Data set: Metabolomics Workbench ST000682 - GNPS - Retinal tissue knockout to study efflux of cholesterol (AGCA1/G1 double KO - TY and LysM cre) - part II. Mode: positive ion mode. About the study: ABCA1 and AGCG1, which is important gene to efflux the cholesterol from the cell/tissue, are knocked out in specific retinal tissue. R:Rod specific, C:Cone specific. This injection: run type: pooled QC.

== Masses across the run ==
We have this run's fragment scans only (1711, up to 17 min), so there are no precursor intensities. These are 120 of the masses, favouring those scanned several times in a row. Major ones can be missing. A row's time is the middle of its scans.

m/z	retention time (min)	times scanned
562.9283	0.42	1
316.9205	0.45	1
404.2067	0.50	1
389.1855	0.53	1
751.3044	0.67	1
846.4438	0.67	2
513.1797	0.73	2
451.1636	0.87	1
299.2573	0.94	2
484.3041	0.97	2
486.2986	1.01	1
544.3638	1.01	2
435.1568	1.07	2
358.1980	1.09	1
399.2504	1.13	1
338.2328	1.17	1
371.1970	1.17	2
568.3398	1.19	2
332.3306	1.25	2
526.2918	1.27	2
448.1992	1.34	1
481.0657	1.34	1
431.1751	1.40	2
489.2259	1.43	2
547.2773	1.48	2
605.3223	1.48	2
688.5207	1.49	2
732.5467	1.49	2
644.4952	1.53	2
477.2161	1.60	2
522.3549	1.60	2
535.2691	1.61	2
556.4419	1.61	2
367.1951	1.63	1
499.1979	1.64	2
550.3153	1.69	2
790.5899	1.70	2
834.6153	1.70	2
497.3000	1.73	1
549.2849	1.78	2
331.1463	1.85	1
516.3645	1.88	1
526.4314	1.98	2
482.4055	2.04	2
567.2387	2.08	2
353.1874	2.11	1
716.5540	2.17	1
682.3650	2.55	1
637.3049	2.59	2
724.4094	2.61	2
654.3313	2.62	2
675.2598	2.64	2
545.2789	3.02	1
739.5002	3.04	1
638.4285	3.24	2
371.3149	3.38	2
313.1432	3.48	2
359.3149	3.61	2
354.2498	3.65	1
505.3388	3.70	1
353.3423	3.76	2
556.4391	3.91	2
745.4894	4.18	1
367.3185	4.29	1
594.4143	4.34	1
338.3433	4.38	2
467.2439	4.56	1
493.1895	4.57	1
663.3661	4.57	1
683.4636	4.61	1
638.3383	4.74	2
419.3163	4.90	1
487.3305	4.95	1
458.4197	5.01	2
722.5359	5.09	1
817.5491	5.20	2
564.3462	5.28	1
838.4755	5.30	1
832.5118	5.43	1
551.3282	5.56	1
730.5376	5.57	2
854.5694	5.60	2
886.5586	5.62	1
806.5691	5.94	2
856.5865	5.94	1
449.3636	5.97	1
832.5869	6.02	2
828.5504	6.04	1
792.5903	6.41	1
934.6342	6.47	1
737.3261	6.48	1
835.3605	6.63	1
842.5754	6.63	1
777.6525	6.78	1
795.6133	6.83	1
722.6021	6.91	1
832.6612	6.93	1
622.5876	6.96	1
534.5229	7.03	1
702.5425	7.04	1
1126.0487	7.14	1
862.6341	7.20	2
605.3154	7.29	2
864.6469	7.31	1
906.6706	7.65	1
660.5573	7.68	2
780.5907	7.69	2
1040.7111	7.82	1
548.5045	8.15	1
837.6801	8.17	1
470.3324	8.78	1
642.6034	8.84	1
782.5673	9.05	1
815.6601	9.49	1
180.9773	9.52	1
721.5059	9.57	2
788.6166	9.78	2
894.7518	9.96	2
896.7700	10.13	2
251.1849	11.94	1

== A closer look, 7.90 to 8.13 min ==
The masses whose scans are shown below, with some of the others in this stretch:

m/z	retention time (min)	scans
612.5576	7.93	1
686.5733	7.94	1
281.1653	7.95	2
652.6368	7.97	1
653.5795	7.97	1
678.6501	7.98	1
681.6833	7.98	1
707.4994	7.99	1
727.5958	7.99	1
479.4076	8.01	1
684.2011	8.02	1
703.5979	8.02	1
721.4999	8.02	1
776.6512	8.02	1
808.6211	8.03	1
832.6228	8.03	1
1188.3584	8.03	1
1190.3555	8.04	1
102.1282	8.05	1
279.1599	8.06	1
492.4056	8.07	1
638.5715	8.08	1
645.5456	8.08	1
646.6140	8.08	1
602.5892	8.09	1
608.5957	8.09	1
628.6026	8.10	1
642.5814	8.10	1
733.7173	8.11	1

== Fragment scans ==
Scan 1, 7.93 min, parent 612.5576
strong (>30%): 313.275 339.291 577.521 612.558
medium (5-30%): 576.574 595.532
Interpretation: Level 3: DG 16:0_18:1 | C37H70O5 | [M+NH4]+.
Fragment ions:
313.275 C19H37O3+
339.291 C21H39O3+
577.521 C37H69O4+
595.532 C37H71O5+
612.558 C37H74NO5+ precursor

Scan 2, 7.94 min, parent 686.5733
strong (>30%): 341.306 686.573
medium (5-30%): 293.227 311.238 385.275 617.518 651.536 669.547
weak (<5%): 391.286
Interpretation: [M+NH4]+ of DG 18:0_22:6, C43H72O5 (rule-based lipid annotation). Chain lengths come from the fragments; sn-positions and double-bond positions are open.
Fragment ions:
293.227 C22H29+
311.238 C22H31O+
341.306 C21H41O3+
385.275 C25H37O3+
651.536 C43H71O4+
669.547 C43H73O5+
686.573 C43H76NO5+ precursor

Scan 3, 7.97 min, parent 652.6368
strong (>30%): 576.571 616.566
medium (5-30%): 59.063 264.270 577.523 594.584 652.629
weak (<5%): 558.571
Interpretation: Reads as inorganic or metal-containing ion.

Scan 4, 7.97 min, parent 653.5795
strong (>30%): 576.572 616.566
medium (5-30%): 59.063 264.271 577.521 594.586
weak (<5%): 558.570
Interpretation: Reads as inorganic or metal-containing ion.

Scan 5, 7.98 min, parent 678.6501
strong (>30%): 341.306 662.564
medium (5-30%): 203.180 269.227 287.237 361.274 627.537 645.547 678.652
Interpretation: Reads as inorganic or metal-containing ion. This scan alone may not settle the call.

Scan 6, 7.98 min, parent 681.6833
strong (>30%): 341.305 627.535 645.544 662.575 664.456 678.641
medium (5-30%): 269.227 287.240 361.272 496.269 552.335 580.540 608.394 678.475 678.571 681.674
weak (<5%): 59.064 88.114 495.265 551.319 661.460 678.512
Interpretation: Reads as inorganic or metal-containing ion. This scan alone may not settle the call.

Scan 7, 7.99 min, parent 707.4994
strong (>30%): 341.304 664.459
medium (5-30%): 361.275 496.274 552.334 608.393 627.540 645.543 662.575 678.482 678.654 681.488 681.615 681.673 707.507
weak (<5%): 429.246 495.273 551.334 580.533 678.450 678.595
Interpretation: Comes out with scan 2, and together they fit one molecule, C43H72O5, as [M+NH4]+ there and [M+K]+ here. The ion is then C43H72KO5+.

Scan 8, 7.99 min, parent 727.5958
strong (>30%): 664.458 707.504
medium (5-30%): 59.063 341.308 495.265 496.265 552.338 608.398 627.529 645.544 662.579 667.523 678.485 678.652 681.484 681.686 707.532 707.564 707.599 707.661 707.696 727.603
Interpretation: Ion formula probably C45H79N2O5+. Another ion of the same compound would help confirm this. Some main peaks are unassigned, so the spectrum may be mixed.

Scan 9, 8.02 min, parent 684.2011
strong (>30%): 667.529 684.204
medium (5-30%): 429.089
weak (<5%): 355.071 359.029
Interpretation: Reads as siloxane background ion. This scan alone may not settle the call.

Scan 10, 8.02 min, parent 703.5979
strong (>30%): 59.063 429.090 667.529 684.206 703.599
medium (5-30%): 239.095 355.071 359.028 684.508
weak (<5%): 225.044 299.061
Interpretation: Composition C43H79N2O5+; not identified further. Another ion of the same compound would help confirm this. Some main peaks are unassigned, so the spectrum may be mixed.

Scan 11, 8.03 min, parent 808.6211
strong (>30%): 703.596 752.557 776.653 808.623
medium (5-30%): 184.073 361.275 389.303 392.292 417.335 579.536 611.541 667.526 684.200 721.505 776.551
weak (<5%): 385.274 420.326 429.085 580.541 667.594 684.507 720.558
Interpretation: Ion formula probably C47H87NO7P+.
Fragment ions:
184.073 C5H15NO4P+
361.275 C23H37O3+
389.303 C25H41O3+
392.292 C20H43NO4P+
417.335 C27H45O3+
579.536 C37H71O4+
611.541 C41H71O3+
703.596 C41H84O6P+
752.557 C43H79NO7P+
808.623 C47H87NO7P+ precursor

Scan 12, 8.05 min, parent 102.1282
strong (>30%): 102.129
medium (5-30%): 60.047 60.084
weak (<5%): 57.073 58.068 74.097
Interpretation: Ion formula probably C6H16N+.

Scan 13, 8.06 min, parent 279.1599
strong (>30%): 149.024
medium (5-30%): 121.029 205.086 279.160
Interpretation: Ion C16H23O4+, likely [M+H]+ of C16H22O4; structure open. Class: Benzene and substituted derivatives.
Ranked candidates for C16H22O4 [M+H]+:
Octyl hydrogen phthalate, CCCCCCCCOC(=O)c1ccccc1C(=O)O (0.48)
Dibutyl phthalate, CCCCOC(=O)c1ccccc1C(=O)OCCCC (0.09)
Butyl isobutyl phthalate, CCCCOC(=O)c1ccccc1C(=O)OCC(C)C (0.03)
something else (0.40)
Fragment ions:
121.029 C7H5O2+
149.024 C8H5O3+
205.086 C12H13O3+
279.160 C16H23O4+ precursor

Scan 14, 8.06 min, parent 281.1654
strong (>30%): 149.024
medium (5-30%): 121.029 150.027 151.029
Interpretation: Ion C16H23O4+, likely [M+H]+ of C16H22O4; structure open. Class: Benzene and substituted derivatives. The selected precursor is its M+2 isotope peak.

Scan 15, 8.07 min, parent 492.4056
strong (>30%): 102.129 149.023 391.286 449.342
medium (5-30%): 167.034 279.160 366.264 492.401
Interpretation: Ion formula probably C30H54NO4+. This scan alone may not settle the call.
Fragment ions:
102.129 C6H16N+
149.023 C8H5O3+
167.034 C8H7O4+
279.160 C16H23O4+
366.264 C21H36NO4+
391.286 C24H39O4+
492.401 C30H54NO4+ precursor

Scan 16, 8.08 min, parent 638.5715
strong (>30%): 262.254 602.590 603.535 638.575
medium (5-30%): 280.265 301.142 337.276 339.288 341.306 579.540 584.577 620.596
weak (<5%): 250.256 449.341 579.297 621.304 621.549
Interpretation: Composition C39H76NO5+; not identified further. Class: Glycerolipids.
Fragment ions:
262.254 C18H32N+
280.265 C18H34NO+
339.288 C21H39O3+
341.306 C21H41O3+
603.535 C39H71O4+
638.575 C39H76NO5+ precursor

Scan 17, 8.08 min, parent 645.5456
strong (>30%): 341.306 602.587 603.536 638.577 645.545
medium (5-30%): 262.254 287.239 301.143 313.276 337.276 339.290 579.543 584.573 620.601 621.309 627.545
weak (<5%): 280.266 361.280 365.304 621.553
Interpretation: Ion formula probably C41H73O5+. Class: Glycerolipids. This scan alone may not settle the call.
Fragment ions:
287.239 C20H31O+
313.276 C19H37O3+
337.276 C21H37O3+
339.290 C21H39O3+
341.306 C21H41O3+
365.304 C23H41O3+
603.536 C39H71O4+
645.545 C41H73O5+ precursor

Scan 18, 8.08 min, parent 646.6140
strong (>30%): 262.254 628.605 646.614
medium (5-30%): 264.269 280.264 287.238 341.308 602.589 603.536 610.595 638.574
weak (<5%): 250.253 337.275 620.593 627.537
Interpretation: Ion C42H80NO3+, likely [M+H]+ of C42H79NO3; structure open. Class: Sphingolipids.
Fragment ions:
262.254 C18H32N+
264.269 C18H34N+
280.264 C18H34NO+
287.238 C20H31O+
337.275 C21H37O3+
602.589 C40H76NO2+
610.595 C42H76NO+
628.605 C42H78NO2+
646.614 C42H80NO3+ precursor

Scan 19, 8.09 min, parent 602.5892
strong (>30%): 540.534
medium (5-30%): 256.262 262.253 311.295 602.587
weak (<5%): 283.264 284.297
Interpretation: Ion formula probably C40H76NO2+. Some main peaks are unassigned, so the spectrum may be mixed.

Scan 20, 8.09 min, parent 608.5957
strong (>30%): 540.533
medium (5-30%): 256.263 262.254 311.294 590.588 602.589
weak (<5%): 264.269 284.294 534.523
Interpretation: Formula C39H77NO3 ([M+H]+), rings plus double bonds: 2. No structure assigned.
Fragment ions:
256.263 C16H34NO+
262.254 C18H32N+
264.269 C18H34N+
284.294 C18H38NO+
311.294 C20H39O2+
540.533 C34H70NO3+
590.588 C39H76NO2+

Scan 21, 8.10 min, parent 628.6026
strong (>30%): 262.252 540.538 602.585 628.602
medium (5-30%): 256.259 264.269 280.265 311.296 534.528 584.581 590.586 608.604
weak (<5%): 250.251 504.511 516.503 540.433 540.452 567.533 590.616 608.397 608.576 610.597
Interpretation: Appears at about the same time as scan 18, and together they fit one molecule, C42H79NO3, as [M+H]+ there and [M+H-H2O]+ here. So this ion is probably C42H78NO2+.
Fragment ions:
262.252 C18H32N+
264.269 C18H34N+
280.265 C18H34NO+
311.296 C20H39O2+
534.528 C35H68NO2+
584.581 C40H74NO+
590.586 C39H76NO2+
602.585 C40H76NO2+
628.602 C42H78NO2+ precursor

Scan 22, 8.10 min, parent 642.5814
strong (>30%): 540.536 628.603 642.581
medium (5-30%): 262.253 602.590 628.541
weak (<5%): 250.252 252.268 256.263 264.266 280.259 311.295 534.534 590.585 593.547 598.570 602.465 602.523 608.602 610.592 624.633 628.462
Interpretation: Ion formula probably C40H77NNaO3+.
Fragment ions:
256.263 C16H34NO+
262.253 C18H32N+
264.266 C16H35NNa+
311.295 C20H39O2+
540.536 C34H70NO3+
602.590 C40H76NO2+
642.581 C40H77NNaO3+ precursor

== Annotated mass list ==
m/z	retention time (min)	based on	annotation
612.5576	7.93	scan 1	DG 16:0_18:1, C37H70O5 [M+NH4]+
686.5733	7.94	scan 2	DG 18:0_22:6, C43H72O5 [M+NH4]+
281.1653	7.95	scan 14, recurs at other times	perhaps an isotope peak of C16H23O4+ (perhaps background, or a peak's tail)
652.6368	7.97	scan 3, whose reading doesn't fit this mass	unknown
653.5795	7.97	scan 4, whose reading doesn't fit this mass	unknown
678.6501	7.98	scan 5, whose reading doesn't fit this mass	unknown
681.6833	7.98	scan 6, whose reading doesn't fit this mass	unknown
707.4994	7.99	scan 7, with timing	probably [M+K]+ of the molecule that gives 686.5733 (DG 18:0_22:6)
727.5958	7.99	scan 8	tentatively C45H79N2O5+ (the spectrum may be mixed)
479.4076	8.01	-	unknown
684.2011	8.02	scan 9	probably a siloxane background ion
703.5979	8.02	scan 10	probably C43H79N2O5+ (the spectrum may be mixed)
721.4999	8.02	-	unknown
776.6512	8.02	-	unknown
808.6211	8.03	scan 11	tentatively C47H87NO7P+
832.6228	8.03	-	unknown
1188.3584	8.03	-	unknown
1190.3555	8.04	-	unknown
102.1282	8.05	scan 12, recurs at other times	tentatively C6H16N+ (perhaps background, or a peak's tail)
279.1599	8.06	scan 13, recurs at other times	probably C16H22O4 [M+H]+ (perhaps background, or a peak's tail)
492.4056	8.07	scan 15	tentatively C30H54NO4+
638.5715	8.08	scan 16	C39H76NO5+
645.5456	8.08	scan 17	tentatively C41H73O5+
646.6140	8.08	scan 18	probably C42H79NO3 [M+H]+
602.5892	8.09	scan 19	tentatively C40H76NO2+ (the spectrum may be mixed)
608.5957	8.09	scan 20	probably C39H77NO3 [M+H]+
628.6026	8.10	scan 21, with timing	probably [M+H-H2O]+ of the molecule that gives 646.6140 (C42H79NO3)
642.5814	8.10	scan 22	tentatively C40H77NNaO3+
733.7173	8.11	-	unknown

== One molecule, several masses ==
- At 7.94 min, 2 masses probably come from one molecule, DG 18:0_22:6 (C43H72O5): 686.5733 [M+NH4]+ and 707.4994 [M+K]+.
- At 8.08 min, 2 masses probably come from one molecule, C42H79NO3: 646.6140 [M+H]+ and 628.6026 [M+H-H2O]+.